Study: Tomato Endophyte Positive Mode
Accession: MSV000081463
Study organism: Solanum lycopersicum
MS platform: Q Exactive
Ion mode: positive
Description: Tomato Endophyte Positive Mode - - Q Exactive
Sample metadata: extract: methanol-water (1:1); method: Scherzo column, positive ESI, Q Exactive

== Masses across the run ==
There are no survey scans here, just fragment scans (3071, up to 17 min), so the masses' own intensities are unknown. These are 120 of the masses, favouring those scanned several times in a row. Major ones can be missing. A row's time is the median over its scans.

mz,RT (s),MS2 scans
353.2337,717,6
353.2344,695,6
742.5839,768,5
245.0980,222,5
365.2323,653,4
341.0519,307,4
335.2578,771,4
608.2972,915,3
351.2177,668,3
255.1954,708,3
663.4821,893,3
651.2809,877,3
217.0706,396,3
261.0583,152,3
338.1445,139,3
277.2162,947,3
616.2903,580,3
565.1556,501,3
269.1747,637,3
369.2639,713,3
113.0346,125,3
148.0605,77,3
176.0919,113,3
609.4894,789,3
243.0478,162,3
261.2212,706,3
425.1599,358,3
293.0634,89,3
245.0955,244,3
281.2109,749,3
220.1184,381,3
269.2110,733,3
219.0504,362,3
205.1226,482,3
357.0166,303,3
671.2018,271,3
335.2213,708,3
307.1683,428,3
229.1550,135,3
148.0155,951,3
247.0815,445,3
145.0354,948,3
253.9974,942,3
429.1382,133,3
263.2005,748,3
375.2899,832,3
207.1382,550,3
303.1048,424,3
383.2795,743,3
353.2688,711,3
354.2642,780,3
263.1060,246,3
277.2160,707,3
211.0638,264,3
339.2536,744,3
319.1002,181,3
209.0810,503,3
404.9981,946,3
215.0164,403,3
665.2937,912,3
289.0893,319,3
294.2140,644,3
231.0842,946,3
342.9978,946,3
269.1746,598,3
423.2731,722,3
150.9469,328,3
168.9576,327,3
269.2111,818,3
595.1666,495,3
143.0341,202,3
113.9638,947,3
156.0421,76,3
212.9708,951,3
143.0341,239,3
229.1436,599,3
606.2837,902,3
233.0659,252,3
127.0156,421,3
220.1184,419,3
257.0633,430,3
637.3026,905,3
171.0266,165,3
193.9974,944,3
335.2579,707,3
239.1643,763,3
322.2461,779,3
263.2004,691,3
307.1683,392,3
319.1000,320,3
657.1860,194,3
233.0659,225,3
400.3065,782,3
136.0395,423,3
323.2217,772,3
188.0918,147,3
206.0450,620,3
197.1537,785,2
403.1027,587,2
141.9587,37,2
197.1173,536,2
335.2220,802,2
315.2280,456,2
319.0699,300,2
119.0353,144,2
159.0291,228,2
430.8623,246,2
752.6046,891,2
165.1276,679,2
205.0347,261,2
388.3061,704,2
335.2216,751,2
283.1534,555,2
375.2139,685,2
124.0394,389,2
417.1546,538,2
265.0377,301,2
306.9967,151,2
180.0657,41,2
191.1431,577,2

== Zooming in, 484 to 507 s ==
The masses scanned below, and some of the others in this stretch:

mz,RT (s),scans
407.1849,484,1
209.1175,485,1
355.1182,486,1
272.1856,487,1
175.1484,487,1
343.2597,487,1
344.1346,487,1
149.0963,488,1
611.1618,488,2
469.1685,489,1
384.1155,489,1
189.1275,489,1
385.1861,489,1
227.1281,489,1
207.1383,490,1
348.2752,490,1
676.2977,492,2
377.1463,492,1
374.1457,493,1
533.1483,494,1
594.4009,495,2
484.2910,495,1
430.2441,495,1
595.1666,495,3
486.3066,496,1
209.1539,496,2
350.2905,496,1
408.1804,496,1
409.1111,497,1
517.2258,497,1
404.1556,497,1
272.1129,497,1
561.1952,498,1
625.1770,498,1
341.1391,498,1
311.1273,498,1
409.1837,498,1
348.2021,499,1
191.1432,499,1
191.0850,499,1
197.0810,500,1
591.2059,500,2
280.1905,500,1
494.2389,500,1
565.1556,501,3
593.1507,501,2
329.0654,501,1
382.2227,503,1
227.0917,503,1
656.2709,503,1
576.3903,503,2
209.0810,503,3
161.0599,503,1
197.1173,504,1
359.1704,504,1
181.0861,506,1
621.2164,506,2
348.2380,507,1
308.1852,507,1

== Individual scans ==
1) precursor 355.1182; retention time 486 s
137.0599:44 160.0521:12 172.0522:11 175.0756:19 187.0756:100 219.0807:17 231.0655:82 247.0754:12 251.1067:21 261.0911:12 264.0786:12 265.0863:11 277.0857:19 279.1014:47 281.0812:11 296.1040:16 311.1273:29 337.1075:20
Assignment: The ion is C20H19O6+. (p = 1.00).
Structure candidates, most likely first: COc1cc(C2OC(=O)C3C(c4ccc(O)c(OC)c4)OCC23)ccc1O as [M+H-H2O]+, p=0.07; COc1cc(C2c3cc(O)c(OC)cc3C(O)C3COC(=O)C23)ccc1O as [M+H-H2O]+, p=0.06; COc1cc(C2=C3C(=O)OCC3Cc3cc(OC)c(O)cc32)ccc1O as [M+H]+ (in silico), p=0.03; something else, p=0.84
Peaks: 137.0599 C8H9O2+; 160.0521 C10H8O2+•; 172.0522 C11H8O2+•; 175.0756 C11H11O2+; 187.0756 C12H11O2+; 219.0807 C16H11O+; 231.0655 C13H11O4+; 247.0754 C17H11O2+; 251.1067 C17H15O2+; 261.0911 C18H13O2+ (C2H6O4 lost); 264.0786 C17H12O3+•; 265.0863 C17H13O3+ (C3H6O3 lost); 277.0857 C18H13O3+ (C2H6O3 lost); 279.1014 C18H15O3+ (C2H4O3 lost); 281.0812 C17H13O4+ (C3H6O2 lost); 296.1040 C18H16O4+•; 311.1273 C19H19O4+ (CO2 lost); 337.1075 C20H17O5+ (H2O lost)

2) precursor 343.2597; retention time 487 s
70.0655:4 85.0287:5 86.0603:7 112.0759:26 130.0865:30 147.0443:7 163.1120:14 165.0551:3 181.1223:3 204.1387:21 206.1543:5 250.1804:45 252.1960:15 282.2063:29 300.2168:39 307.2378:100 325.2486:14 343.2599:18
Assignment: Ion C18H35N2O4+, likely [M+H]+ of C18H34N2O4; structure open. (p = 0.79).
Peaks: 70.0655 C4H8N+; 85.0287 C4H5O2+; 86.0603 C4H8NO+; 112.0759 C6H10NO+; 130.0865 C6H12NO2+; 147.0443 C9H7O2+; 163.1120 C11H15O+; 250.1804 C15H24NO2+; 252.1960 C15H26NO2+ (C3H9NO2 lost); 282.2063 C16H28NO3+ (C2H7NO lost); 300.2168 C16H30NO4+ (C2H5N lost); 307.2378 C18H31N2O2+ (2 H2O lost); 325.2486 C18H33N2O3+ (H2O lost); 343.2599 C18H35N2O4+ precursor

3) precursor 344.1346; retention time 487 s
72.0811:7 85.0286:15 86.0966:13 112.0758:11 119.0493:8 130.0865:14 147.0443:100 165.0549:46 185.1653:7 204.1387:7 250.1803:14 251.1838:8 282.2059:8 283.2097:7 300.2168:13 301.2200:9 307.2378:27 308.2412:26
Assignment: Tentatively O=C(O)C=Cc1ccc(OC2OC(CO)C(O)C(O)C2O)cc1 or a related isomer (C15H18O8, [M+NH4]+). A better scan would help confirm this. (p = 0.67).
Structure candidates for C15H18O8 [M+NH4]+, most likely first: O=C(O)C=Cc1ccccc1OC1OC(CO)C(O)C(O)C1O, p=0.04; Coumaroyl Hexoside, O=C(C=Cc1ccc(O)cc1)OC1OC(CO)C(O)C(O)C1O, p=0.04; O=C(O)C=Cc1ccc(OC2OC(CO)C(O)C(O)C2O)cc1, p=0.04; O=C(C=Cc1ccccc1O)OC1OC(CO)C(O)C(O)C1O, p=0.03; something else, p=0.85
Peaks: 85.0286 C4H5O2+; 119.0493 C8H7O+; 147.0443 C9H7O2+; 165.0549 C9H9O3+; 204.1387 C13H18NO+

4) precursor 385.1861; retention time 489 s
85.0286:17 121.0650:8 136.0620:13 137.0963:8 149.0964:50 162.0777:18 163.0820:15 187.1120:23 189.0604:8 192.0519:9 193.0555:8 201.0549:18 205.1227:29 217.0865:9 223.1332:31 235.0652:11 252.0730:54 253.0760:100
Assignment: Ion C19H29O8+, likely [M+H]+ of C19H28O8; structure open.

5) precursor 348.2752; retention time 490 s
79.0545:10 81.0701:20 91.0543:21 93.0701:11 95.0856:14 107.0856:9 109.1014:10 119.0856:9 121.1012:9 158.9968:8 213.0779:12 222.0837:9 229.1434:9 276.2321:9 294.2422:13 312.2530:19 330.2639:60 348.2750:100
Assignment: Ion C18H38NO5+, likely [M+H]+ of C18H37NO5; structure open. (p = 0.94).
Peaks: 79.0545 C6H7+; 81.0701 C6H9+; 91.0543 C7H7+; 93.0701 C7H9+; 95.0856 C7H11+; 107.0856 C8H11+; 109.1014 C8H13+; 119.0856 C9H11+; 276.2321 C18H30NO+; 294.2422 C18H32NO2+ (3 H2O lost); 312.2530 C18H34NO3+ (2 H2O lost); 330.2639 C18H36NO4+ (H2O lost); 348.2750 C18H38NO5+ precursor

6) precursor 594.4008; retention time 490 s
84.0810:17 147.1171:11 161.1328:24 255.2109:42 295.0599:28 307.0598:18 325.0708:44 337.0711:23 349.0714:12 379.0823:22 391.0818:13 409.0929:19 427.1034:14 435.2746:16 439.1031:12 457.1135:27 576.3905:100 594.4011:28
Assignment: The ion is C33H56NO8+.

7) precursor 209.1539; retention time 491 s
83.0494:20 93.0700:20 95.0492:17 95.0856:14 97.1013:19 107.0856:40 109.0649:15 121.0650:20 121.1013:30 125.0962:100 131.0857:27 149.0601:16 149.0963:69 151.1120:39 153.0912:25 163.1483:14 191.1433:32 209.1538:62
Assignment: The ion is C13H21O2+. (p = 1.00).
Peaks: 83.0494 C5H7O+; 93.0700 C7H9+; 95.0492 C6H7O+; 95.0856 C7H11+; 97.1013 C7H13+; 107.0856 C8H11+; 109.0649 C7H9O+; 121.0650 C8H9O+ (C5H12O lost); 125.0962 C8H13O+ (C5H8O lost); 131.0857 C10H11+; 149.0963 C10H13O+ (C3H8O lost); 151.1120 C10H15O+ (C3H6O lost); 153.0912 C9H13O2+ (C4H8 lost); 163.1483 C12H19+ (CH2O2 lost); 191.1433 C13H19O+ (H2O lost); 209.1538 C13H21O2+ precursor

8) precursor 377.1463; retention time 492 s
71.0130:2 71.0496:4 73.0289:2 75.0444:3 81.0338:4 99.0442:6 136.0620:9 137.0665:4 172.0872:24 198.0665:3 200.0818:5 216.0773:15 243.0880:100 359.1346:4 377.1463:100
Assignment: Level 2: Riboflavin | C17H20N4O6 | [M+H]+ | Cc1cc2nc3c(=O)[nH]c(=O)nc-3n(CC(O)C(O)C(O)CO)c2cc1C.
Peaks: 71.0130 C3H3O2+; 71.0496 C4H7O+; 73.0289 C3H5O2+; 75.0444 C3H7O2+; 81.0338 C5H5O+; 99.0442 C5H7O2+; 172.0872 C10H10N3+; 198.0665 C11H8N3O+; 200.0818 C11H10N3O+; 216.0773 C11H10N3O2+; 243.0880 C12H11N4O2+ (piece *n1c2nc(=O)[nH]c(=O)c-2nc2cc(C)c(C)cc21); 359.1346 C17H19N4O5+ (H2O lost); 377.1463 C17H21N4O6+ precursor

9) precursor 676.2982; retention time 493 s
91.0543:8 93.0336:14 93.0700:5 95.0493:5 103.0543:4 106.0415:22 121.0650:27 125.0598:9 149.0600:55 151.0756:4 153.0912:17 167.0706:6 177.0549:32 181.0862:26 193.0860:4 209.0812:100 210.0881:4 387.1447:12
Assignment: Ion C34H46NO13+, likely [M+NH4]+ of C34H42O13; structure open. (p = 0.82).
Peaks: 91.0543 C7H7+; 93.0336 C6H5O+; 93.0700 C7H9+; 95.0493 C6H7O+; 106.0415 C7H6O+•; 121.0650 C8H9O+; 125.0598 C7H9O2+; 149.0600 C9H9O2+; 153.0912 C9H13O2+; 167.0706 C9H11O3+; 177.0549 C10H9O3+; 181.0862 C10H13O3+; 209.0812 C11H13O4+; 387.1447 C21H23O7+

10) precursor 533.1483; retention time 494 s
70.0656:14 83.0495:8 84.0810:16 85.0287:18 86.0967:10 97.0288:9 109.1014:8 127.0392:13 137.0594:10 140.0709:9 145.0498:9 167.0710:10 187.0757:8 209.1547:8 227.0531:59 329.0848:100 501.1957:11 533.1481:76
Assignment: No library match. No formula scored well. Fragments with one fitting formula: 167.0710 C9H11O3+, 140.0709 C7H10NO2+, 127.0392 C6H7O3+, 109.1014 C8H13+, 97.0288 C5H5O2+, 86.0967 C5H12N+, 85.0287 C4H5O2+, 84.0810 C5H10N+, 83.0495 C5H7O+, 70.0656 C4H8N+. Often a marker: 84.0810 (lysine or pipecolate immonium); isomers are possible.

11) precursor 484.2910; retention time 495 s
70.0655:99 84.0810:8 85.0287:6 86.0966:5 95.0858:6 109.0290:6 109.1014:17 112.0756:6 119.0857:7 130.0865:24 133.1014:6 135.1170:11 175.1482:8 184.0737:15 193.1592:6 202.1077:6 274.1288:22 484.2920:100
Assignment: Tentative composition C25H42NO8+. (p = 0.58).
Peaks: 70.0655 C4H8N+; 84.0810 C5H10N+; 85.0287 C4H5O2+; 86.0966 C5H12N+; 95.0858 C7H11+; 109.0290 C6H5O2+; 109.1014 C8H13+; 112.0756 C6H10NO+; 119.0857 C9H11+; 130.0865 C6H12NO2+; 133.1014 C10H13+; 135.1170 C10H15+; 175.1482 C13H19+; 193.1592 C13H21O+; 202.1077 C9H16NO4+; 274.1288 C12H20NO6+; 484.2920 C25H42NO8+ precursor

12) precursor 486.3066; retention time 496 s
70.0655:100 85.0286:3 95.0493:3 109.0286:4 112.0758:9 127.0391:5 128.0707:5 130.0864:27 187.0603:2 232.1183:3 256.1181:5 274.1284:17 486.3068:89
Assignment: The ion is C25H44NO8+. (p = 0.95).
Peaks: 70.0655 C4H8N+; 109.0286 C6H5O2+; 112.0758 C6H10NO+; 127.0391 C6H7O3+; 128.0707 C6H10NO2+; 130.0864 C6H12NO2+; 256.1181 C12H18NO5+; 274.1284 C12H20NO6+; 486.3068 C25H44NO8+ precursor

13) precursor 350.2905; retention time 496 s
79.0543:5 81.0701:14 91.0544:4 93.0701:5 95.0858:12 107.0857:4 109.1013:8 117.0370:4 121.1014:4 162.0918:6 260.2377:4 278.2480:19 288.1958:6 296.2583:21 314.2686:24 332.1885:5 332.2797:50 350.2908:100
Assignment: Ion C18H40NO5+, likely [M+H]+ of C18H39NO5; structure open. (p = 0.96).
Peaks: 79.0543 C6H7+; 81.0701 C6H9+; 91.0544 C7H7+; 93.0701 C7H9+; 95.0858 C7H11+; 107.0857 C8H11+; 109.1013 C8H13+; 260.2377 C18H30N+; 278.2480 C18H32NO+; 296.2583 C18H34NO2+ (3 H2O lost); 314.2686 C18H36NO3+ (2 H2O lost); 332.2797 C18H38NO4+ (H2O lost); 350.2908 C18H40NO5+ precursor

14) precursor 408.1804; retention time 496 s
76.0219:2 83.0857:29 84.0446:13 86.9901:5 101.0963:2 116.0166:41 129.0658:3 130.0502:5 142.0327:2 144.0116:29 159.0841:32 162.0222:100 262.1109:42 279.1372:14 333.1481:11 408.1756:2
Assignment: Level 3: related to the [M+H]+ ion of S-hexyl-glutathione, CCCCCCSCC(NC(=O)CCC(N)C(=O)O)C(=O)NCC(=O)O, with +O (+15.9949 Da). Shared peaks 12, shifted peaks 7. That gives C16H29N3O7S ([M+H]+). The formula is firmer than the structure.
Peaks: 76.0219 C2H6NS+; 83.0857 C6H11+; 84.0446 C4H6NO+; 86.9901 C3H3OS+; 101.0963 C6H13O+; 116.0166 C4H6NOS+; 129.0658 C5H9N2O2+; 130.0502 C5H8NO3+; 144.0116 C5H6NO2S+; 159.0841 C8H15OS+; 162.0222 C5H8NO3S+; 262.1109 C11H20NO4S+; 279.1372 C11H23N2O4S+; 333.1481 C14H25N2O5S+ (C2H5NO2 lost); 408.1756 C16H30N3O7S+ precursor

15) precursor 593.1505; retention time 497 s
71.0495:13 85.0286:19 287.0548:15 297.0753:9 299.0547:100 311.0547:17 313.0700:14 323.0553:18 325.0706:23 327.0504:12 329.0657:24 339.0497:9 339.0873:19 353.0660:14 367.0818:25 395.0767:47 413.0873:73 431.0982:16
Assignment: The ion is C27H29O15+. (p = 1.00).
Peaks: 71.0495 C4H7O+; 85.0286 C4H5O2+; 287.0548 C15H11O6+; 297.0753 C17H13O5+; 299.0547 C16H11O6+; 311.0547 C17H11O6+; 313.0700 C17H13O6+; 323.0553 C18H11O6+; 325.0706 C18H13O6+; 327.0504 C17H11O7+; 329.0657 C17H13O7+; 339.0497 C18H11O7+; 339.0873 C19H15O6+; 353.0660 C19H13O7+; 367.0818 C20H15O7+; 395.0767 C21H15O8+; 413.0873 C21H17O9+; 431.0982 C21H19O10+

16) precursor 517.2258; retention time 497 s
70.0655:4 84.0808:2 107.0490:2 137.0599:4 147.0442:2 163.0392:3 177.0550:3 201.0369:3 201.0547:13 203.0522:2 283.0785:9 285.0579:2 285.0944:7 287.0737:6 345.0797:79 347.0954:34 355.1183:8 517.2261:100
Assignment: Ion C22H38NaO12+, likely [M+Na]+ of C22H38O12; structure open. (p = 0.97).
Structure candidates for C22H38O12 [M+Na]+, most likely first: C=CC(C)(CCC(O)C(C)(C)O)OC1OC(COC(=O)CC(C)(O)CC(=O)O)C(O)C(O)C1O (in silico), p=0.11; CC(=CCOC1OC(COC(=O)CC(C)(O)CC(=O)O)C(O)C(O)C1O)CCC(O)C(C)(C)O (in silico), p=0.03; something else, p=0.86
Peaks: 137.0599 C8H9O2+; 201.0547 C12H9O3+; 283.0785 C11H16NaO7+; 285.0944 C11H18NaO7+; 287.0737 C10H16NaO8+; 345.0797 C12H18NaO10+; 347.0954 C12H20NaO10+; 517.2261 C22H38NaO12+ precursor

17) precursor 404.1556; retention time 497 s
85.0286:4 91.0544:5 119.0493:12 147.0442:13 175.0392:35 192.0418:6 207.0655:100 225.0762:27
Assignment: Ion C17H26NO10+, likely [M+NH4]+ of C17H22O10; structure open. (p = 1.00). Class: Organooxygen compounds.
Structure candidates for C17H22O10 [M+NH4]+, most likely first: Sinapic acid O-glucoside, COc1cc(C=CC(=O)O)cc(OC)c1OC1OC(CO)C(O)C(O)C1O, p=0.44; Sinapoylhexoside, COc1cc(C=CC(=O)OC2OC(CO)C(O)C(O)C2O)cc(OC)c1O, p=0.40; something else, p=0.16
Peaks: 85.0286 C4H5O2+; 91.0544 C7H7+; 119.0493 C8H7O+; 147.0442 C9H7O2+; 175.0392 C10H7O3+; 207.0655 C11H11O4+; 225.0762 C11H13O5+

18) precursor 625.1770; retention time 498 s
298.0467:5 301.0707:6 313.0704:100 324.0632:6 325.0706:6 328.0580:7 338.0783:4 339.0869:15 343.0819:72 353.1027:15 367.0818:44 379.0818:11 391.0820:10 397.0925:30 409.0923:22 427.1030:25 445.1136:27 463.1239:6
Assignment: The ion is C28H33O16+. (p = 1.00). Class: Flavonoids.
Peaks: 301.0707 C16H13O6+; 313.0704 C17H13O6+; 325.0706 C18H13O6+; 339.0869 C19H15O6+; 343.0819 C18H15O7+; 353.1027 C20H17O6+; 367.0818 C20H15O7+; 397.0925 C21H17O8+; 427.1030 C22H19O9+; 445.1136 C22H21O10+; 463.1239 C22H23O11+

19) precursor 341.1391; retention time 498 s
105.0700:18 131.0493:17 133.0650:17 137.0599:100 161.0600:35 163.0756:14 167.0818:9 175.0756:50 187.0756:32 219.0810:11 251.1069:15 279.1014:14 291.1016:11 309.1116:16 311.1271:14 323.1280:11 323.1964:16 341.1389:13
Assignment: The ion is C20H21O5+. (p = 1.00).
Peaks: 105.0700 C8H9+; 131.0493 C9H7O+; 133.0650 C9H9O+; 137.0599 C8H9O2+; 161.0600 C10H9O2+; 163.0756 C10H11O2+; 175.0756 C11H11O2+; 187.0756 C12H11O2+; 219.0810 C16H11O+; 251.1069 C17H15O2+ (C3H6O3 lost); 279.1014 C18H15O3+ (C2H6O2 lost); 291.1016 C19H15O3+; 309.1116 C19H17O4+ (CH4O lost); 311.1271 C19H19O4+ (CH2O lost); 323.1280 C20H19O4+ (H2O lost); 341.1389 C20H21O5+ precursor

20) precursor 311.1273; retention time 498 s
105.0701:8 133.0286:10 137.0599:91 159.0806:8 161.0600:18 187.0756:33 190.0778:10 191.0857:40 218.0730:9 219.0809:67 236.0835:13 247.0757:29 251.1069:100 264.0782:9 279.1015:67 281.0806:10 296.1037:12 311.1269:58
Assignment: The ion is C19H19O4+. (p = 1.00).
Peaks: 105.0701 C8H9+; 133.0286 C8H5O2+; 137.0599 C8H9O2+; 159.0806 C11H11O+; 161.0600 C10H9O2+; 187.0756 C12H11O2+; 190.0778 C15H10+•; 191.0857 C15H11+; 219.0809 C16H11O+ (C3H8O3 lost); 236.0835 C16H12O2+•; 247.0757 C17H11O2+; 251.1069 C17H15O2+ (C2H4O2 lost); 279.1015 C18H15O3+ (CH4O lost); 281.0806 C17H13O4+ (C2H6 lost); 296.1037 C18H16O4+•; 311.1269 C19H19O4+ precursor

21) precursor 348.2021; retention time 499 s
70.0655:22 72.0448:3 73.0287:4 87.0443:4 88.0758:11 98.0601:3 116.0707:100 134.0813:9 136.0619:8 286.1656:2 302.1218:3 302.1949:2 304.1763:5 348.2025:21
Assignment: Tentative composition C16H30NO7+. (p = 0.65).
Peaks: 70.0655 C4H8N+; 87.0443 C4H7O2+; 88.0758 C4H10NO+; 116.0707 C5H10NO2+; 134.0813 C5H12NO3+; 304.1763 C14H26NO6+ (C2H4O lost); 348.2025 C16H30NO7+ precursor

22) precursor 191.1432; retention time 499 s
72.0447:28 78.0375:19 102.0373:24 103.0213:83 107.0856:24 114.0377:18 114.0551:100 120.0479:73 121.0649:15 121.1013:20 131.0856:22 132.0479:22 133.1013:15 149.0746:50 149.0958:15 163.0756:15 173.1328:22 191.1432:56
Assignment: The ion is C13H19O+. Some main peaks are unassigned, so the spectrum may be mixed.

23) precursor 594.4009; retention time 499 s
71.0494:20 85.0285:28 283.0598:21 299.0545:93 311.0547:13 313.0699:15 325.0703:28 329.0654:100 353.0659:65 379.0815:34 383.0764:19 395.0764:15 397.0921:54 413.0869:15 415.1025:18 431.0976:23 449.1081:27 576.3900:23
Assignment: Tentative composition C33H56NO8+. A better scan would help confirm this. Some main peaks are unassigned, so the spectrum may be mixed.

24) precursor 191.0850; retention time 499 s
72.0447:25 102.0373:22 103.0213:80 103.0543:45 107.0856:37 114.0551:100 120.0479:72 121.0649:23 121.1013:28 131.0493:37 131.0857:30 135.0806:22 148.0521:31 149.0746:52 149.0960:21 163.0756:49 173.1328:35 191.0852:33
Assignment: Ion C7H15N2O2S+, likely [M+H]+ of C7H14N2O2S; structure open. (p = 0.84). Class: Carboxylic acids and derivatives. A better scan would help confirm this.
Structure candidates for C7H14N2O2S [M+H]+, most likely first: S-[2-(3-aminopropanoylamino)ethyl] ethanethioate, CC(=O)SCCNC(=O)CCN, p=0.34; CC(=O)NCCC(=O)SCCN (in silico), p=0.03; something else, p=0.63
Peaks: 72.0447 C3H6NO+; 102.0373 C4H8NS+ (C3H7NO2 lost); 103.0213 C4H7OS+ (C3H8N2O lost); 114.0551 C5H8NO2+ (C2H7NS lost); 120.0479 C4H10NOS+ (C3H5NO lost); 149.0746 C5H13N2OS+ (C2H2O lost); 191.0852 C7H15N2O2S+ precursor

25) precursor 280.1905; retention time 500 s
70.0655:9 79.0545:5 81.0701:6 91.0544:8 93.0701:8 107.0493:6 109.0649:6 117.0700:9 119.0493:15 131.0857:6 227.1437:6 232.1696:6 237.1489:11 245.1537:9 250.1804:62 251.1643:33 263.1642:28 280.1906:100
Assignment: The ion is C16H26NO3+. (p = 0.93).
Peaks: 70.0655 C4H8N+; 79.0545 C6H7+; 81.0701 C6H9+; 91.0544 C7H7+; 93.0701 C7H9+; 107.0493 C7H7O+; 109.0649 C7H9O+; 117.0700 C9H9+; 119.0493 C8H7O+; 131.0857 C10H11+; 227.1437 C16H19O+ (2 H2O + NH3 lost); 232.1696 C15H22NO+ (CH4O2 lost); 237.1489 C14H21O3+ (C2H5N lost); 245.1537 C16H21O2+ (H2O + NH3 lost); 250.1804 C15H24NO2+ (CH2O lost); 251.1643 C15H23O3+ (CH3N lost); 263.1642 C16H23O3+ (NH3 lost); 280.1906 C16H26NO3+ precursor

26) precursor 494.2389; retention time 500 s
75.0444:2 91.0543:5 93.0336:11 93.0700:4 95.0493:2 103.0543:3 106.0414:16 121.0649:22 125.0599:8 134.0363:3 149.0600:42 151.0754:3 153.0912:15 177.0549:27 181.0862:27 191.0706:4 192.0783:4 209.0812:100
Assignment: Ion C25H36NO9+, likely [M+NH4]+ of C25H32O9; structure open. (p = 0.98).
Structure candidates for C25H32O9 [M+NH4]+, most likely first: COc1cc(C(OC(C)=O)C(C)Oc2c(OC)cc(C=CCO)cc2OC)cc(OC)c1OC, p=0.12; something else, p=0.88
Peaks: 91.0543 C7H7+; 93.0336 C6H5O+; 106.0414 C7H6O+•; 121.0649 C8H9O+; 125.0599 C7H9O2+; 149.0600 C9H9O2+; 153.0912 C9H13O2+; 177.0549 C10H9O3+; 181.0862 C10H13O3+; 191.0706 C11H11O3+; 209.0812 C11H13O4+

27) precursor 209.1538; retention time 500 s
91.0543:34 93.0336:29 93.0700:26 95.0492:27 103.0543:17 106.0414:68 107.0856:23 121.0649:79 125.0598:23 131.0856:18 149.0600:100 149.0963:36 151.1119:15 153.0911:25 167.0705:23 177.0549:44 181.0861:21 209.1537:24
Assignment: Ion C13H21O2+, likely [M+H]+ of C13H20O2; structure open. (p = 0.81).
Structure candidates for C13H20O2 [M+H]+, most likely first: CC(=O)C=CC12OC1(C)CCCC2(C)C, p=0.10; hydroxy-beta-ionone, CC(=O)C=CC1=C(C)CC(O)CC1(C)C, p=0.06; something else, p=0.84
Peaks: 91.0543 C7H7+; 93.0336 C6H5O+; 93.0700 C7H9+; 95.0492 C6H7O+; 103.0543 C8H7+; 106.0414 C7H6O+•; 107.0856 C8H11+; 121.0649 C8H9O+ (C5H12O lost); 125.0598 C7H9O2+ (C6H12 lost); 131.0856 C10H11+; 149.0963 C10H13O+ (C3H8O lost); 151.1119 C10H15O+ (C3H6O lost); 153.0911 C9H13O2+ (C4H8 lost); 209.1537 C13H21O2+ precursor

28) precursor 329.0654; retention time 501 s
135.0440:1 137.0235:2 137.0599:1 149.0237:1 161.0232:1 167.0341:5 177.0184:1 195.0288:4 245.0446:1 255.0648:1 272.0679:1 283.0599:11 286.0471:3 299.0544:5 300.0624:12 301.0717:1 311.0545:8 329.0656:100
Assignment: The ion is C17H13O7+. May be an in-source fragment. (p = 0.98).
Peaks: 135.0440 C8H7O2+; 137.0235 C7H5O3+; 149.0237 C8H5O3+; 161.0232 C9H5O3+; 167.0341 C8H7O4+; 177.0184 C9H5O4+; 195.0288 C9H7O5+; 245.0446 C13H9O5+ (C4H4O2 lost); 255.0648 C15H11O4+ (C2H2O3 lost); 283.0599 C16H11O5+ (CH2O2 lost); 286.0471 C15H10O6+•; 299.0544 C16H11O6+ (CH2O lost); 300.0624 C16H12O6+•; 301.0717 C16H13O6+ (CO lost); 311.0545 C17H11O6+ (H2O lost); 329.0656 C17H13O7+ precursor

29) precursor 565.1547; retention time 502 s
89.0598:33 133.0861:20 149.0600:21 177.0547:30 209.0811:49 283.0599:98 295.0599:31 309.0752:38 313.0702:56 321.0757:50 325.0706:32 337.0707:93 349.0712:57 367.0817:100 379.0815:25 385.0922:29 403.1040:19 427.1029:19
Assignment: Likely O=c1cc(-c2ccc(O)cc2)oc2c(C3OC(CO)C(O)C(O)C3O)c(O)c(C3OC(CO)C(O)C3O)c(O)c12 or a close isomer (C26H28O14, [M+H]+). (p = 0.75). Class: Flavonoids.
Peaks: 89.0598 C4H9O2+; 133.0861 C6H13O3+; 149.0600 C9H9O2+; 177.0547 C10H9O3+; 209.0811 C11H13O4+; 283.0599 C16H11O5+; 295.0599 C17H11O5+; 309.0752 C18H13O5+; 313.0702 C17H13O6+; 321.0757 C19H13O5+; 325.0706 C18H13O6+; 337.0707 C19H13O6+; 367.0817 C20H15O7+; 385.0922 C20H17O8+; 403.1040 C20H19O9+; 427.1029 C22H19O9+

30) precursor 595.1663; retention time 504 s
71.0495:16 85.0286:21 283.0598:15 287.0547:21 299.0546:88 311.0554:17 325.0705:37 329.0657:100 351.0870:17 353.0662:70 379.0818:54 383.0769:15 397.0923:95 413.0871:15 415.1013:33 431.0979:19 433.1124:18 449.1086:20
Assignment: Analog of isovitexin 2''-O-rhamnoside (CC1OC(OC2C(c3c(O)cc4oc(-c5ccc(O)cc5)cc(=O)c4c3O)OC(CO)C(O)C2O)C(O)C(O)C1O); mass difference +15.9949, +O. 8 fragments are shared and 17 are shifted. That gives C27H30O15 ([M+H]+). The link is tentative.
Peaks: 71.0495 C4H7O+; 85.0286 C4H5O2+; 283.0598 C16H11O5+; 287.0547 C15H11O6+; 299.0546 C16H11O6+; 311.0554 C17H11O6+; 325.0705 C18H13O6+; 329.0657 C17H13O7+; 351.0870 C20H15O6+; 353.0662 C19H13O7+; 383.0769 C20H15O8+; 397.0923 C21H17O8+; 413.0871 C21H17O9+; 415.1013 C21H19O9+; 431.0979 C21H19O10+; 433.1124 C21H21O10+; 449.1086 C21H21O11+

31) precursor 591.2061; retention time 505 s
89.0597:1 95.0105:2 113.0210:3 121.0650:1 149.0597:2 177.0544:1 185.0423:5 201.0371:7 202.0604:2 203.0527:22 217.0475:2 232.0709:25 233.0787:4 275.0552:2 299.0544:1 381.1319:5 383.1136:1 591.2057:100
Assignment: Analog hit: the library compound | COc1ccc(C(OC2OC(CO)C(O)C(O)C2O)C(CO)Oc2ccc(C=CCO)cc2OC)cc1O | [M+Na]+ | delta +30.0106 | +CH2O. (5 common, 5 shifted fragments) Formula C27H36O13, [M+Na]+. The formula is firmer than the structure.
Peaks: 113.0210 C3H6NaO3+; 121.0650 C8H9O+; 149.0597 C9H9O2+; 185.0423 C6H10NaO5+; 201.0371 C6H10NaO6+; 203.0527 C6H12NaO6+; 232.0709 C11H13NaO4+•; 381.1319 C20H22NaO6+; 591.2057 C27H36NaO13+ precursor

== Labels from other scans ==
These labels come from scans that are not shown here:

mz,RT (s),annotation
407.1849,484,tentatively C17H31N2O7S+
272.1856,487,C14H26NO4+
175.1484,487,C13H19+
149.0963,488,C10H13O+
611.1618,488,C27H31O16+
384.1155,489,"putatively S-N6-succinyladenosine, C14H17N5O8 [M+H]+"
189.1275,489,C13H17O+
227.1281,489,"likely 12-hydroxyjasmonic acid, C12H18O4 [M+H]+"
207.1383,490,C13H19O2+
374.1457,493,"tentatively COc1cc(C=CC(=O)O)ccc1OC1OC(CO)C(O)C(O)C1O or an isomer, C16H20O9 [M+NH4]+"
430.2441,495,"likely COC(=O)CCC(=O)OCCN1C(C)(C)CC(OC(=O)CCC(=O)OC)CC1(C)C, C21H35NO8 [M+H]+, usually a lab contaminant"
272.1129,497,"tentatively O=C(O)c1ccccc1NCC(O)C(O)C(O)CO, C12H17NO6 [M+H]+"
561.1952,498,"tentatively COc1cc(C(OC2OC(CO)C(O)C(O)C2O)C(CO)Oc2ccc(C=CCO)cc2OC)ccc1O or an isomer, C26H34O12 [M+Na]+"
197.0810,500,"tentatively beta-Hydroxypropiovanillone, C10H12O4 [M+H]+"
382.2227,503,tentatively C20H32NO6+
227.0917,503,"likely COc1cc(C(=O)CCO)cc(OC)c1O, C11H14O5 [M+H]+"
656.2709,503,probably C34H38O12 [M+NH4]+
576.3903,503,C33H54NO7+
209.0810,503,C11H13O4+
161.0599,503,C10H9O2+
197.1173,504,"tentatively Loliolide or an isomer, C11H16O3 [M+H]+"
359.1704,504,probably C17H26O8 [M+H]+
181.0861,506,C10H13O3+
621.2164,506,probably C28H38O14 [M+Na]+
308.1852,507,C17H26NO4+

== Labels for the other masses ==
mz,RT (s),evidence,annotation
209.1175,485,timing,probably [M+H-H2O]+ of the molecule that gives 227.1281 (likely 12-hydroxyjasmonic acid)
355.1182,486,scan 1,C20H19O6+
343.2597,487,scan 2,probably C18H34N2O4 [M+H]+
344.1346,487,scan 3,"tentatively O=C(O)C=Cc1ccc(OC2OC(CO)C(O)C(O)C2O)cc1 or an isomer, C15H18O8 [M+NH4]+"
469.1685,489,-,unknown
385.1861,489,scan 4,probably C19H28O8 [M+H]+
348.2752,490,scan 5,probably C18H37NO5 [M+H]+
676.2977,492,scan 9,probably C34H42O13 [M+NH4]+
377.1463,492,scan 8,"putatively Riboflavin, C17H20N4O6 [M+H]+"
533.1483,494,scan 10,unknown
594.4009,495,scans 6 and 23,probably C33H56NO8+
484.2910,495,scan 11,tentatively C25H42NO8+
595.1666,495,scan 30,probably C27H30O15 [M+H]+
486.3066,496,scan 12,C25H44NO8+
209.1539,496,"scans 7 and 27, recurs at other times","probably C13H20O2 [M+H]+ (perhaps background, or a peak's tail)"
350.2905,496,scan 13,probably C18H39NO5 [M+H]+
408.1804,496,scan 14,probably C16H29N3O7S [M+H]+
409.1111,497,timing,probably [M+Na]+ of the molecule that gives 404.1556 (C17H22O10)
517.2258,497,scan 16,probably C22H38O12 [M+Na]+
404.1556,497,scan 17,probably C17H22O10 [M+NH4]+
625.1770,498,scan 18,C28H33O16+
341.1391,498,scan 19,C20H21O5+
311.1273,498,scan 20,C19H19O4+
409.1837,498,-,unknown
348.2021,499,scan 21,tentatively C16H30NO7+
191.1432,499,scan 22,probably C13H19O+ (the spectrum may be mixed)
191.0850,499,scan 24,probably C7H14N2O2S [M+H]+
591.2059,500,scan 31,probably C27H36O13 [M+Na]+
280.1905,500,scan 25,C16H26NO3+
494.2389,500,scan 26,probably C25H32O9 [M+NH4]+
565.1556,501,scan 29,"likely O=c1cc(-c2ccc(O)cc2)oc2c(C3OC(CO)C(O)C(O)C3O)c(O)c(C3OC(CO)C(O)C3O)c(O)c12 or an isomer, C26H28O14 [M+H]+"
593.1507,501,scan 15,C27H29O15+
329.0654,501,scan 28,C17H13O7+
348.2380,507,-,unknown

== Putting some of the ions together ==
- At 489 s, 2 masses probably come from one molecule, likely 12-hydroxyjasmonic acid (C12H18O4): 227.1281 [M+H]+ and 209.1175 [M+H-H2O]+.
- At 497 s, 2 masses probably come from one molecule, C17H22O10: 404.1556 [M+NH4]+ and 409.1111 [M+Na]+.